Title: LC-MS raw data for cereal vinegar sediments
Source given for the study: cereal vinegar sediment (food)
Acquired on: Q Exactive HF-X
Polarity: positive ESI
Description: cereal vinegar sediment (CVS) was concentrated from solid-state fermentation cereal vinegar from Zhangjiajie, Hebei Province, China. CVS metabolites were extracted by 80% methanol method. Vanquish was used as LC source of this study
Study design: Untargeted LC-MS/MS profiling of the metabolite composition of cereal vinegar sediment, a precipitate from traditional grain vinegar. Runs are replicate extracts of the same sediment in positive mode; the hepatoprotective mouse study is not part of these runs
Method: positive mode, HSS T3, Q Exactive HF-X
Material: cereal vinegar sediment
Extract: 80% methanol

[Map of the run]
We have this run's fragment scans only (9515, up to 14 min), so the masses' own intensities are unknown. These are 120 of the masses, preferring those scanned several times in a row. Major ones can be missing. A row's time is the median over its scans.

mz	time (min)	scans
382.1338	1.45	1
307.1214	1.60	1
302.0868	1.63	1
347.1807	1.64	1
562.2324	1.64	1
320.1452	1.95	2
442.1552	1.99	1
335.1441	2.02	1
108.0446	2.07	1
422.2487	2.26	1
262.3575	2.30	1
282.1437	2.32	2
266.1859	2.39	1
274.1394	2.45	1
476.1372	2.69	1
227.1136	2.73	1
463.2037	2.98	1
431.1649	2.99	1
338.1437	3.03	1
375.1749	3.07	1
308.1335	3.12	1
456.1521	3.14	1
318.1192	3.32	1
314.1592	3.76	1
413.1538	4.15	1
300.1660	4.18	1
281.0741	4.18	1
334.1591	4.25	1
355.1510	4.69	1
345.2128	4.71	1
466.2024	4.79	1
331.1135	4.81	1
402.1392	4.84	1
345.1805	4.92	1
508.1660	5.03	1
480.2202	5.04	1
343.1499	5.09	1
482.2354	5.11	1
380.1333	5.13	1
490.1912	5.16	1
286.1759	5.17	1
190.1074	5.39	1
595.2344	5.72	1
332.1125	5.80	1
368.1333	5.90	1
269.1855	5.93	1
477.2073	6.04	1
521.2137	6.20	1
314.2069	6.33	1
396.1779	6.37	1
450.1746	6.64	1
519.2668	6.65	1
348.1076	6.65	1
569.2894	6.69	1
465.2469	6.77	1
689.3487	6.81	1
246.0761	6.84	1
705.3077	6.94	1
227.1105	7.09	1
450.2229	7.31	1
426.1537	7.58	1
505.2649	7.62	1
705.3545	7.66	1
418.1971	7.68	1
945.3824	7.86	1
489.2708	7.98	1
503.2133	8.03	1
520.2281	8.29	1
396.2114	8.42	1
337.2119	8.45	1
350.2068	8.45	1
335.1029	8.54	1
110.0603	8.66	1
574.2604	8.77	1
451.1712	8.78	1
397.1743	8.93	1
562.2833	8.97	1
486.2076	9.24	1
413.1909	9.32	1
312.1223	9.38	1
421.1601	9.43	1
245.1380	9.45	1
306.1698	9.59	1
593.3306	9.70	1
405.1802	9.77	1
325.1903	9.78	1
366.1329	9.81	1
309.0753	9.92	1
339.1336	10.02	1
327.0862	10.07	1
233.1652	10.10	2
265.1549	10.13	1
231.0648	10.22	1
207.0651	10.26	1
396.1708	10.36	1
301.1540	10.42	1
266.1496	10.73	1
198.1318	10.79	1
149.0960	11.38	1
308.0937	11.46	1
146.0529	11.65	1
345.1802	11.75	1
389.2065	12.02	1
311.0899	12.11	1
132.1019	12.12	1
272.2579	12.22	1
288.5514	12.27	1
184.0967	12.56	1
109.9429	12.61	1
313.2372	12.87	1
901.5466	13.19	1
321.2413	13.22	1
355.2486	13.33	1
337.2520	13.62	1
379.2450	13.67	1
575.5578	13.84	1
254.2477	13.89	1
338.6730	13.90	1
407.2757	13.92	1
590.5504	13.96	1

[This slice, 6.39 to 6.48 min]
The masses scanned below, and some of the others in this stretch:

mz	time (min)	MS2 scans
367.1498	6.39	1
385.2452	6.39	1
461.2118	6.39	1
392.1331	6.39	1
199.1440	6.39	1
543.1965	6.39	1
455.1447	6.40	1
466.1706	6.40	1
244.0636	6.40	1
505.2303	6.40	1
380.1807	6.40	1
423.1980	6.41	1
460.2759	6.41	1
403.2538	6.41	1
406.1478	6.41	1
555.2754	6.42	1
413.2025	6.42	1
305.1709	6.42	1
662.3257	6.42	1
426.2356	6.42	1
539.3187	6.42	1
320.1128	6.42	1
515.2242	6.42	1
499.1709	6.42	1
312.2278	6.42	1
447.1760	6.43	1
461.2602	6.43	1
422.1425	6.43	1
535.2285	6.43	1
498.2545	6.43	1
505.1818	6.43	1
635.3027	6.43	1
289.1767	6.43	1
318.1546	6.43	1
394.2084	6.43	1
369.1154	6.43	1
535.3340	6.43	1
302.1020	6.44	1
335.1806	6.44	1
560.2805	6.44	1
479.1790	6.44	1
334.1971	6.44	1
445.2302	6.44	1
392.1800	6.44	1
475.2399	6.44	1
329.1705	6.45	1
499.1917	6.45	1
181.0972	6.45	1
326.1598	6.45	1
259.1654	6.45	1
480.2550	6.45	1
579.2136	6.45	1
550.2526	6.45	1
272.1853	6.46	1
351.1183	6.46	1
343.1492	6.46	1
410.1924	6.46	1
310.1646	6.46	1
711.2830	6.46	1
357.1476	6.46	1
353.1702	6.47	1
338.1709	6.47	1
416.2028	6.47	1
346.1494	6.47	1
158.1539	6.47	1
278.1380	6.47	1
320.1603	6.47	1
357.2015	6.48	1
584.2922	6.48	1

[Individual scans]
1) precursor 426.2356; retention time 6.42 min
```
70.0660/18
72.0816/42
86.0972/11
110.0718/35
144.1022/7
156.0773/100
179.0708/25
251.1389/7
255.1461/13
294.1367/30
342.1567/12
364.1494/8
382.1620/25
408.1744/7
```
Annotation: By mass alone: 156.0773 C6H10N3O2+, 144.1022 C7H14NO2+, 110.0718 C5H8N3+, 86.0972 C5H12N+, 72.0816 C4H10N+, 70.0660 C4H8N+. Commonly read as 110.0718 (histidine immonium), 70.0660 (proline immonium), though other structures fit.

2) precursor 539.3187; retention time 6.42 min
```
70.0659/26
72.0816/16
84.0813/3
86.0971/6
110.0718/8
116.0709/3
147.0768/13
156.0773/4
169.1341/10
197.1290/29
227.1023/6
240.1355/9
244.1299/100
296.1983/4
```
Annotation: Tentatively CC(C)C(N)C(=O)N1CCCC1C(=O)NC(C(=O)N1CCCC1C(=O)NC(CCC(N)=O)C(=O)O)C(C)C or a related isomer (C25H42N6O7, [M+H]+). Estimated probability 0.60.
Fragment ions:
  70.0659 = C4H8N+
  72.0816 = C4H10N+
  86.0971 = C5H12N+
  110.0718 = C5H8N3+
  147.0768 = C5H11N2O3+
  169.1341 = C9H17N2O+
  197.1290 = C10H17N2O2+
  240.1355 = C11H18N3O3+
  244.1299 = C10H18N3O4+

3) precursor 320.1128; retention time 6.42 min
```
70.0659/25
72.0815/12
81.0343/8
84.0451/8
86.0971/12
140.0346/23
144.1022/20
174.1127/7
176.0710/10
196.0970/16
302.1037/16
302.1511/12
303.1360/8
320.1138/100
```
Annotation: Composition C16H18NO6+; not identified further. Estimated probability 0.98.
Fragment ions:
  70.0659 = C4H8N+
  72.0815 = C4H10N+
  81.0343 = C5H5O+
  84.0451 = C4H6NO+
  86.0971 = C5H12N+
  140.0346 = C6H6NO3+
  176.0710 = C10H10NO2+
  196.0970 = C10H14NO3+
  302.1037 = C16H16NO5+ (H2O lost)
  320.1138 = C16H18NO6+ (precursor)

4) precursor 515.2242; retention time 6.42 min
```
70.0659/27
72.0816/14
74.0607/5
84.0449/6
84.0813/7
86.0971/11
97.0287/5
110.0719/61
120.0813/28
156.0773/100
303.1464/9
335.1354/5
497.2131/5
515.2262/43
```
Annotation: Likely formula C24H30N6O7 ([M+H]+, ion C24H31N6O7+). Estimated probability 0.98. Class: Polypeptides.
Fragment ions:
  70.0659 = C4H8N+
  72.0816 = C4H10N+
  74.0607 = C3H8NO+
  84.0449 = C4H6NO+
  84.0813 = C5H10N+
  86.0971 = C5H12N+
  97.0287 = C5H5O2+
  110.0719 = C5H8N3+
  120.0813 = C8H10N+
  156.0773 = C6H10N3O2+
  303.1464 = C15H19N4O3+
  335.1354 = C15H19N4O5+
  515.2262 = C24H31N6O7+ (precursor)

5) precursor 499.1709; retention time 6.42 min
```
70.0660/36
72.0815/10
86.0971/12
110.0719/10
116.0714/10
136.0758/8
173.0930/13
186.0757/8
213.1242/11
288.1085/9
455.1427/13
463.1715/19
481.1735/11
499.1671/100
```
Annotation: By mass alone: 173.0930 C7H13N2O3+, 116.0714 C5H10NO2+, 110.0719 C5H8N3+, 86.0971 C5H12N+, 72.0815 C4H10N+, 70.0660 C4H8N+. Commonly read as 110.0719 (histidine immonium), 86.0971 (leucine or isoleucine immonium), 70.0660 (proline immonium), though other structures fit.

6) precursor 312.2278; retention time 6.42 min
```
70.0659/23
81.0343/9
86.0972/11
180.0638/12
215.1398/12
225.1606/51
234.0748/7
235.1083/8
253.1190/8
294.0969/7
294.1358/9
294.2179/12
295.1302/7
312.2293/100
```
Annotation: Best ion formula, uncertain: C16H30N3O3+. Estimated probability 0.82.
Fragment ions:
  70.0659 = C4H8N+
  81.0343 = C5H5O+
  86.0972 = C5H12N+
  215.1398 = C10H19N2O3+ (C6H11N lost)
  225.1606 = C12H21N2O2+ (C4H9NO lost)
  294.2179 = C16H28N3O2+ (H2O lost)
  312.2293 = C16H30N3O3+ (precursor)

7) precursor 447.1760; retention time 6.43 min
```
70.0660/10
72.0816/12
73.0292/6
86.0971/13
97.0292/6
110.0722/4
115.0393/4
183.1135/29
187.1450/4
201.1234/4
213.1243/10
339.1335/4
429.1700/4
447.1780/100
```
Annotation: Likely formula C22H26N2O8 ([M+H]+, ion C22H27N2O8+). This scan alone may not settle the call. Estimated probability 0.72.
Fragment ions:
  70.0660 = C4H8N+
  72.0816 = C4H10N+
  73.0292 = C3H5O2+
  86.0971 = C5H12N+
  97.0292 = C5H5O2+
  115.0393 = C5H7O3+
  183.1135 = C9H15N2O2+
  187.1450 = C9H19N2O2+
  201.1234 = C9H17N2O3+
  213.1243 = C10H17N2O3+
  339.1335 = C16H21NO7+•
  447.1780 = C22H27N2O8+ (precursor)

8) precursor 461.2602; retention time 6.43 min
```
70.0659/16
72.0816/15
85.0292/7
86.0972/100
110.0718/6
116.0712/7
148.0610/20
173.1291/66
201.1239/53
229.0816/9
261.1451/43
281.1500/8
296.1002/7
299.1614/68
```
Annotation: Likely formula C20H36N4O8 ([M+H]+, ion C20H37N4O8+). Estimated probability 0.99.
Fragment ions:
  70.0659 = C4H8N+
  72.0816 = C4H10N+
  85.0292 = C4H5O2+
  86.0972 = C5H12N+
  110.0718 = C5H8N3+
  116.0712 = C5H10NO2+
  148.0610 = C5H10NO4+
  173.1291 = C8H17N2O2+
  201.1239 = C9H17N2O3+
  261.1451 = C11H21N2O5+
  281.1500 = C14H21N2O4+
  299.1614 = C14H23N2O5+

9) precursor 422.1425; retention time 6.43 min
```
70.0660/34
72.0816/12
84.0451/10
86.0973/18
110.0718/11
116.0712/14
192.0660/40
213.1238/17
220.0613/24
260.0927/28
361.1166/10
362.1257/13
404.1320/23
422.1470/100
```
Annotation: By mass alone: 116.0712 C5H10NO2+, 110.0718 C5H8N3+, 86.0973 C5H12N+, 84.0451 C4H6NO+, 72.0816 C4H10N+, 70.0660 C4H8N+. Commonly read as 110.0718 (histidine immonium), 86.0973 (leucine or isoleucine immonium), 84.0451 (glutamate or glutamine fragment), though other structures fit.

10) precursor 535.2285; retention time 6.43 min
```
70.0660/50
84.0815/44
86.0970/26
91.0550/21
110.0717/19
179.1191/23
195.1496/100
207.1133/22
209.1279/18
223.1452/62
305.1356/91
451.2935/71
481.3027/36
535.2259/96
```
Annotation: By mass alone: 110.0717 C5H8N3+, 91.0550 C7H7+, 86.0970 C5H12N+, 84.0815 C5H10N+, 70.0660 C4H8N+. Commonly read as 110.0717 (histidine immonium), 91.0550 (benzyl or tropylium), 86.0970 (leucine or isoleucine immonium), though other structures fit.

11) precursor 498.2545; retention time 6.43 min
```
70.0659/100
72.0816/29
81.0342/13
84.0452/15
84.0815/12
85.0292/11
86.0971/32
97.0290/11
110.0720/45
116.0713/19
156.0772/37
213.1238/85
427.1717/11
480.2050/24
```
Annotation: By mass alone: 156.0772 C6H10N3O2+, 116.0713 C5H10NO2+, 110.0720 C5H8N3+, 97.0290 C5H5O2+, 86.0971 C5H12N+, 85.0292 C4H5O2+, 84.0815 C5H10N+, 84.0452 C4H6NO+, 81.0342 C5H5O+, 72.0816 C4H10N+, 70.0659 C4H8N+. Commonly read as 110.0720 (histidine immonium), 86.0971 (leucine or isoleucine immonium), 70.0659 (proline immonium), though other structures fit.

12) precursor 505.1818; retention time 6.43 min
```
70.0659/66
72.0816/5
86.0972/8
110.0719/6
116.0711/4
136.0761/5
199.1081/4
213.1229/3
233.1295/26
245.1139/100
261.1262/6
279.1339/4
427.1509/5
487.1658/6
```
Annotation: By mass alone: 110.0719 C5H8N3+, 86.0972 C5H12N+, 70.0659 C4H8N+. Commonly read as 70.0659 (proline immonium), though other structures fit.

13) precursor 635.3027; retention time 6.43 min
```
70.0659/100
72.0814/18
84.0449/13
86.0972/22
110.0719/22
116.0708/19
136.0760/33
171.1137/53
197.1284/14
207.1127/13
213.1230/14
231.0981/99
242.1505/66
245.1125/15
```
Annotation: Ranked ion formulas (unconfirmed): C29H43N6O10+ 0.08. By mass alone: 171.1137 C8H15N2O2+, 136.0760 C8H10NO+, 116.0708 C5H10NO2+, 110.0719 C5H8N3+, 86.0972 C5H12N+, 84.0449 C4H6NO+, 72.0814 C4H10N+, 70.0659 C4H8N+. Commonly read as 136.0760 (tyrosine immonium), 110.0719 (histidine immonium), 86.0972 (leucine or isoleucine immonium), though other structures fit.

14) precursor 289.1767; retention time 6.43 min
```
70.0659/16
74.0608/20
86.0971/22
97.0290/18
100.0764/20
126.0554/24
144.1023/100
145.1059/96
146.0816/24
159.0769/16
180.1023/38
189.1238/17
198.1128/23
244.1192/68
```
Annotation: Losses from the precursor: C2H7N to 244.1192, C8H13NO5 to 86.0971. By mass alone: 159.0769 C6H11N2O3+, 146.0816 C6H12NO3+, 144.1023 C7H14NO2+, 126.0554 C6H8NO2+, 100.0764 C5H10NO+, 97.0290 C5H5O2+, 86.0971 C5H12N+, 74.0608 C3H8NO+, 70.0659 C4H8N+. Commonly read as 86.0971 (leucine or isoleucine immonium), 70.0659 (proline immonium), though other structures fit.

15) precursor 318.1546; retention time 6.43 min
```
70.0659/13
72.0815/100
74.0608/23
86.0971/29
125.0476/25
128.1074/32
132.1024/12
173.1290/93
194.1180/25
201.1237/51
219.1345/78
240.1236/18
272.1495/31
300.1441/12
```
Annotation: Likely formula C14H23NO7 ([M+H]+, ion C14H24NO7+). Estimated probability 0.77.
Fragment ions:
  70.0659 = C4H8N+
  72.0815 = C4H10N+
  74.0608 = C3H8NO+
  86.0971 = C5H12N+
  125.0476 = C6H7NO2+•
  128.1074 = C7H14NO+
  132.1024 = C6H14NO2+
  194.1180 = C11H16NO2+
  240.1236 = C12H18NO4+ (C2H6O3 lost)
  272.1495 = C13H22NO5+ (CH2O2 lost)

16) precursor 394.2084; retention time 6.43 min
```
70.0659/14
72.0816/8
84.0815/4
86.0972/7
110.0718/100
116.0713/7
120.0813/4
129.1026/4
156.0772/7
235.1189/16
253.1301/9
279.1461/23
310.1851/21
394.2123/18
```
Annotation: Likely formula C18H27N5O5 ([M+H]+, ion C18H28N5O5+). Estimated probability 0.99. Class: Carboxylic acids and derivatives.
Fragment ions:
  70.0659 = C4H8N+
  72.0816 = C4H10N+
  86.0972 = C5H12N+
  110.0718 = C5H8N3+
  116.0713 = C5H10NO2+
  129.1026 = C6H13N2O+
  156.0772 = C6H10N3O2+
  253.1301 = C11H17N4O3+
  279.1461 = C13H19N4O3+
  394.2123 = C18H28N5O5+ (precursor)

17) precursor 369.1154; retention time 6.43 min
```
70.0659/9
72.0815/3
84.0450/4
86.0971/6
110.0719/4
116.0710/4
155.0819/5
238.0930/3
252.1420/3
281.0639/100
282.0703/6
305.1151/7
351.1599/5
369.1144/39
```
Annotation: Best ion formula, uncertain: C15H22NaO9+. The call may need more than this one scan. Estimated probability 0.65.
Fragment ions:
  281.0639 = C11H14NaO7+ (C4H8O2 lost)
  369.1144 = C15H22NaO9+ (precursor)

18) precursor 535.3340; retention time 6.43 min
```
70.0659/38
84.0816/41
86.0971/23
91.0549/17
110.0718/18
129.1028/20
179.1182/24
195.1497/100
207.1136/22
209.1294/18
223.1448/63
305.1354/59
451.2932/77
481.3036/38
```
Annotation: Losses from the precursor: 3 H2O to 481.3036. By mass alone: 129.1028 C6H13N2O+, 110.0718 C5H8N3+, 91.0549 C7H7+, 86.0971 C5H12N+, 84.0816 C5H10N+, 70.0659 C4H8N+. Commonly read as 110.0718 (histidine immonium), 91.0549 (benzyl or tropylium), 86.0971 (leucine or isoleucine immonium), though other structures fit.

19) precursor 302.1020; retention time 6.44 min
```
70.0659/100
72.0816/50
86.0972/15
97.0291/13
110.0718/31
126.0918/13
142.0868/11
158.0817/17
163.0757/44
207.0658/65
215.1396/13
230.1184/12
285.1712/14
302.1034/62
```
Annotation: Best ion formula, uncertain: C16H16NO5+. Estimated probability 0.72.
Fragment ions:
  70.0659 = C4H8N+
  72.0816 = C4H10N+
  97.0291 = C5H5O2+
  163.0757 = C10H11O2+
  207.0658 = C11H11O4+ (C5H5NO lost)
  230.1184 = C14H16NO2+ (C2O3 lost)
  302.1034 = C16H16NO5+ (precursor)

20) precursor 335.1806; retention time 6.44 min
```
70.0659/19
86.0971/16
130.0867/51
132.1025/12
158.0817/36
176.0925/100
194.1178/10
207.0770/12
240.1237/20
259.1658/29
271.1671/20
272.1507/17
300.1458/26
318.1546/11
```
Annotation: Comes out with scan 15, and the two masses fit one molecule, C14H23NO7, as [M+H]+ there and [M+NH4]+ here. That would make the ion C14H27N2O7+.
Fragment ions:
  70.0659 = C4H8N+
  86.0971 = C5H12N+
  130.0867 = C6H12NO2+
  132.1025 = C6H14NO2+
  158.0817 = C7H12NO3+
  176.0925 = C7H14NO4+
  194.1178 = C11H16NO2+
  240.1237 = C12H18NO4+
  259.1658 = C12H23N2O4+ (C2H4O3 lost)
  271.1671 = C13H23N2O4+ (CH2O2 + H2O lost)
  272.1507 = C13H22NO5+ (CH5NO2 lost)
  300.1458 = C14H22NO6+ (H2O + NH3 lost)

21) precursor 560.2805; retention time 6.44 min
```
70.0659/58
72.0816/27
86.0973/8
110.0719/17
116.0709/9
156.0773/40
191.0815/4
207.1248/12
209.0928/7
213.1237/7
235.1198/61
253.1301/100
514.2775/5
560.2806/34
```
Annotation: Likely formula C26H37N7O7 ([M+H]+, ion C26H38N7O7+). Estimated probability 0.91. Class: Polypeptides.
Fragment ions:
  70.0659 = C4H8N+
  72.0816 = C4H10N+
  86.0973 = C5H12N+
  110.0719 = C5H8N3+
  116.0709 = C5H10NO2+
  156.0773 = C6H10N3O2+
  191.0815 = C10H11N2O2+
  207.1248 = C10H15N4O+
  209.0928 = C10H13N2O3+
  213.1237 = C10H17N2O3+
  235.1198 = C11H15N4O2+
  560.2806 = C26H38N7O7+ (precursor)

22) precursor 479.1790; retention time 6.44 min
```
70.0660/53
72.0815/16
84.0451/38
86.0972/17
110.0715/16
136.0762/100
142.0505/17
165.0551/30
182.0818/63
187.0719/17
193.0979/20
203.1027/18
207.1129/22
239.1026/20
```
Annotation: By mass alone: 142.0505 C6H8NO3+, 136.0762 C8H10NO+, 110.0715 C5H8N3+, 86.0972 C5H12N+, 84.0451 C4H6NO+, 72.0815 C4H10N+, 70.0660 C4H8N+. Commonly read as 136.0762 (tyrosine immonium), 110.0715 (histidine immonium), 86.0972 (leucine or isoleucine immonium), though other structures fit.

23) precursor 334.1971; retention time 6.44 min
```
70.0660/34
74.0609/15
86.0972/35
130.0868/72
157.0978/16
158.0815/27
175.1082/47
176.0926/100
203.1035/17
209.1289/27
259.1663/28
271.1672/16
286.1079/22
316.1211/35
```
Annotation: Likely formula C14H27N3O6 ([M+H]+, ion C14H28N3O6+). Estimated probability 0.98.
Fragment ions:
  70.0660 = C4H8N+
  74.0609 = C3H8NO+
  86.0972 = C5H12N+
  130.0868 = C6H12NO2+
  157.0978 = C7H13N2O2+
  158.0815 = C7H12NO3+
  175.1082 = C7H15N2O3+
  176.0926 = C7H14NO4+
  203.1035 = C8H15N2O4+
  209.1289 = C11H17N2O2+
  259.1663 = C12H23N2O4+ (C2H5NO2 lost)
  271.1672 = C13H23N2O4+ (CH5NO2 lost)

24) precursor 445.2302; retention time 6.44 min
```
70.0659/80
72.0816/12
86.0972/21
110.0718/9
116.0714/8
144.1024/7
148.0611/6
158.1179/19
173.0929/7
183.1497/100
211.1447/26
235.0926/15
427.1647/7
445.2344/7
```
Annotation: Likely formula C19H32N4O8 ([M+H]+, ion C19H33N4O8+). Estimated probability 0.98. Class: Polypeptides.
Fragment ions:
  70.0659 = C4H8N+
  72.0816 = C4H10N+
  86.0972 = C5H12N+
  110.0718 = C5H8N3+
  116.0714 = C5H10NO2+
  144.1024 = C7H14NO2+
  148.0611 = C5H10NO4+
  158.1179 = C8H16NO2+
  173.0929 = C7H13N2O3+
  183.1497 = C10H19N2O+
  211.1447 = C11H19N2O2+
  235.0926 = C8H15N2O6+
  445.2344 = C19H33N4O8+ (precursor)

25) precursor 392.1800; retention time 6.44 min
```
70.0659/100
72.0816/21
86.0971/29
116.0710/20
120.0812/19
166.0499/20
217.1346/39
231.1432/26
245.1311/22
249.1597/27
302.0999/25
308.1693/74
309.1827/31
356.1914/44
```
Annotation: By mass alone: 120.0812 C8H10N+, 116.0710 C5H10NO2+, 86.0971 C5H12N+, 72.0816 C4H10N+, 70.0659 C4H8N+. Commonly read as 120.0812 (phenylalanine immonium), 86.0971 (leucine or isoleucine immonium), 70.0659 (proline immonium), though other structures fit.

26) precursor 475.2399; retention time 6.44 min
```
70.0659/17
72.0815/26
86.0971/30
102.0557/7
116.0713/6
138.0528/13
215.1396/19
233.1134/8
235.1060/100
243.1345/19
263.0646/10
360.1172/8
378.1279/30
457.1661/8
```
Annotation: By mass alone: 116.0713 C5H10NO2+, 102.0557 C4H8NO2+, 86.0971 C5H12N+, 72.0815 C4H10N+, 70.0659 C4H8N+. Commonly read as 86.0971 (leucine or isoleucine immonium), 70.0659 (proline immonium), though other structures fit.

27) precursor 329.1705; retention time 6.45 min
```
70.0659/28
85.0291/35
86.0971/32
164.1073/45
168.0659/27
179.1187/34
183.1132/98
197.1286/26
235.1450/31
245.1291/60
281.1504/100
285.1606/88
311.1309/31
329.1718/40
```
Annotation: Likely formula C15H24N2O6 ([M+H]+, ion C15H25N2O6+). Estimated probability 0.86.
Fragment ions:
  70.0659 = C4H8N+
  85.0291 = C4H5O2+
  86.0971 = C5H12N+
  164.1073 = C10H14NO+
  168.0659 = C8H10NO3+
  179.1187 = C10H15N2O+
  183.1132 = C9H15N2O2+
  197.1286 = C10H17N2O2+
  235.1450 = C13H19N2O2+ (C2H6O4 lost)
  245.1291 = C14H17N2O2+
  281.1504 = C14H21N2O4+ (CH4O2 lost)
  329.1718 = C15H25N2O6+ (precursor)

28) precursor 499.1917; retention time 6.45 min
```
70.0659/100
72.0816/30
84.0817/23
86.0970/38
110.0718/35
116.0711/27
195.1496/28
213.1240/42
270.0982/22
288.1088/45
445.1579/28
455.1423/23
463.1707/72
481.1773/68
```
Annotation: By mass alone: 116.0711 C5H10NO2+, 110.0718 C5H8N3+, 86.0970 C5H12N+, 84.0817 C5H10N+, 72.0816 C4H10N+, 70.0659 C4H8N+. Commonly read as 110.0718 (histidine immonium), 86.0970 (leucine or isoleucine immonium), 84.0817 (lysine or pipecolate immonium), though other structures fit.

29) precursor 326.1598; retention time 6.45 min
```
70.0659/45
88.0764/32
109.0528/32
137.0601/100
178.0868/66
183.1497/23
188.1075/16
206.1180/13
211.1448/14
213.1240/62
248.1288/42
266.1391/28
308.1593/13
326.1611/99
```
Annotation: Best ion formula, uncertain: C16H24NO6+. Estimated probability 0.72.
Fragment ions:
  70.0659 = C4H8N+
  88.0764 = C4H10NO+
  109.0528 = C6H7NO+•
  137.0601 = C8H9O2+
  178.0868 = C10H12NO2+
  188.1075 = C12H14NO+
  206.1180 = C12H16NO2+
  248.1288 = C14H18NO3+ (C2H6O3 lost)
  266.1391 = C14H20NO4+ (C2H4O2 lost)
  326.1611 = C16H24NO6+ (precursor)

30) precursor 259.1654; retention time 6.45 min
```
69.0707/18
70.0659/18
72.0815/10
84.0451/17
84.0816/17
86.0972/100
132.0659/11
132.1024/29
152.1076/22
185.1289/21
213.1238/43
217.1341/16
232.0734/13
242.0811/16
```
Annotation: Best ion formula, uncertain: C12H23N2O4+. Estimated probability 0.57. Class: Carboxylic acids and derivatives.
Fragment ions:
  69.0707 = C5H9+
  70.0659 = C4H8N+
  72.0815 = C4H10N+
  84.0451 = C4H6NO+
  84.0816 = C5H10N+
  86.0972 = C5H12N+
  132.0659 = C5H10NO3+
  132.1024 = C6H14NO2+
  152.1076 = C9H14NO+
  185.1289 = C9H17N2O2+ (C3H6O2 lost)
  213.1238 = C10H17N2O3+ (C2H6O lost)

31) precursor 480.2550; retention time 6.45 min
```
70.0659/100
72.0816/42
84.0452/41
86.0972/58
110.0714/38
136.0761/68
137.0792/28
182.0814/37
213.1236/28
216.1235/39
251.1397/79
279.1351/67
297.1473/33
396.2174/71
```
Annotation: By mass alone: 136.0761 C8H10NO+, 110.0714 C5H8N3+, 86.0972 C5H12N+, 84.0452 C4H6NO+, 72.0816 C4H10N+, 70.0659 C4H8N+. Commonly read as 136.0761 (tyrosine immonium), 110.0714 (histidine immonium), 86.0972 (leucine or isoleucine immonium), though other structures fit.

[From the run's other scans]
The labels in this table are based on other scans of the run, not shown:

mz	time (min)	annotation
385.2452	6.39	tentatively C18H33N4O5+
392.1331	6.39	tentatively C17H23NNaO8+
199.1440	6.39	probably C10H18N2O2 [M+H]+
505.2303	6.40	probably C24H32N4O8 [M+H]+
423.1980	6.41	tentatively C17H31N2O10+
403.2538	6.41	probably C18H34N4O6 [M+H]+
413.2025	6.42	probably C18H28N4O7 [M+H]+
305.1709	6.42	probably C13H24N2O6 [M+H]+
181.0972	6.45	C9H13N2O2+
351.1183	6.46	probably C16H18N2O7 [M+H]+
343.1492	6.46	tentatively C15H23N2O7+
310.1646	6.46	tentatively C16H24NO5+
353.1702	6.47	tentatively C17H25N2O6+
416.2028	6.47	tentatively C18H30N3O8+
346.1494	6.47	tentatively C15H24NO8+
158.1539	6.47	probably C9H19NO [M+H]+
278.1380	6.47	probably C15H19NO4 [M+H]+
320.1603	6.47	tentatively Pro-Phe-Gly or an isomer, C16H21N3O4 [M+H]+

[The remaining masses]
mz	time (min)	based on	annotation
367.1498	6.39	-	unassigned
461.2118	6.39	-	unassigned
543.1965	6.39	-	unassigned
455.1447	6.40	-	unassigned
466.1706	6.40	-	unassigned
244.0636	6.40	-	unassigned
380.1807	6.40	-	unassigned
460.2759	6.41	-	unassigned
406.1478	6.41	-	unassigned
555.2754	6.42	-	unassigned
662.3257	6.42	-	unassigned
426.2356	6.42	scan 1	unassigned
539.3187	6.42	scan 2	tentatively CC(C)C(N)C(=O)N1CCCC1C(=O)NC(C(=O)N1CCCC1C(=O)NC(CCC(N)=O)C(=O)O)C(C)C or an isomer, C25H42N6O7 [M+H]+
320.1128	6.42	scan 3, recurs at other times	C16H18NO6+ (perhaps background, or a peak's tail)
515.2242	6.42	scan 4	probably C24H30N6O7 [M+H]+
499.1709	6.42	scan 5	unassigned
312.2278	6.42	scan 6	tentatively C16H30N3O3+
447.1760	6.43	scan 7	probably C22H26N2O8 [M+H]+
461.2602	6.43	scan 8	probably C20H36N4O8 [M+H]+
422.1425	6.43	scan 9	unassigned
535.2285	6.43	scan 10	unassigned
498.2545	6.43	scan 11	unassigned
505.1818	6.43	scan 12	unassigned
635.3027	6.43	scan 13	unassigned
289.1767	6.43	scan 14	unassigned
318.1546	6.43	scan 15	probably C14H23NO7 [M+H]+
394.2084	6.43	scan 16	probably C18H27N5O5 [M+H]+
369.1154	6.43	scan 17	tentatively C15H22NaO9+
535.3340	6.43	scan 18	unassigned
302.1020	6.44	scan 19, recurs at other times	tentatively C16H16NO5+ (perhaps background, or a peak's tail)
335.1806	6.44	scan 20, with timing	probably [M+NH4]+ of the molecule that gives 318.1546 (C14H23NO7)
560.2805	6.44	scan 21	probably C26H37N7O7 [M+H]+
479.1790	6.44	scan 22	unassigned
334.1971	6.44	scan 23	probably C14H27N3O6 [M+H]+
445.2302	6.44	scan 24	probably C19H32N4O8 [M+H]+
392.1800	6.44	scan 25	unassigned
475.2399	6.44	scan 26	unassigned
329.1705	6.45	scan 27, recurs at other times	probably C15H24N2O6 [M+H]+ (perhaps background, or a peak's tail)
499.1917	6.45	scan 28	unassigned
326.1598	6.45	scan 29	tentatively C16H24NO6+
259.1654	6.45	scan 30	tentatively C12H23N2O4+
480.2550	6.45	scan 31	unassigned
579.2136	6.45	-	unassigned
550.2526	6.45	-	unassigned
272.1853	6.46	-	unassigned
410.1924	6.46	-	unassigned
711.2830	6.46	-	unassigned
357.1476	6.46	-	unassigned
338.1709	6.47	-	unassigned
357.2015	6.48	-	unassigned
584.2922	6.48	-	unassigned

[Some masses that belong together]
- At 6.43 min, 2 masses probably come from one molecule, C14H23NO7: 318.1546 [M+H]+ and 335.1806 [M+NH4]+.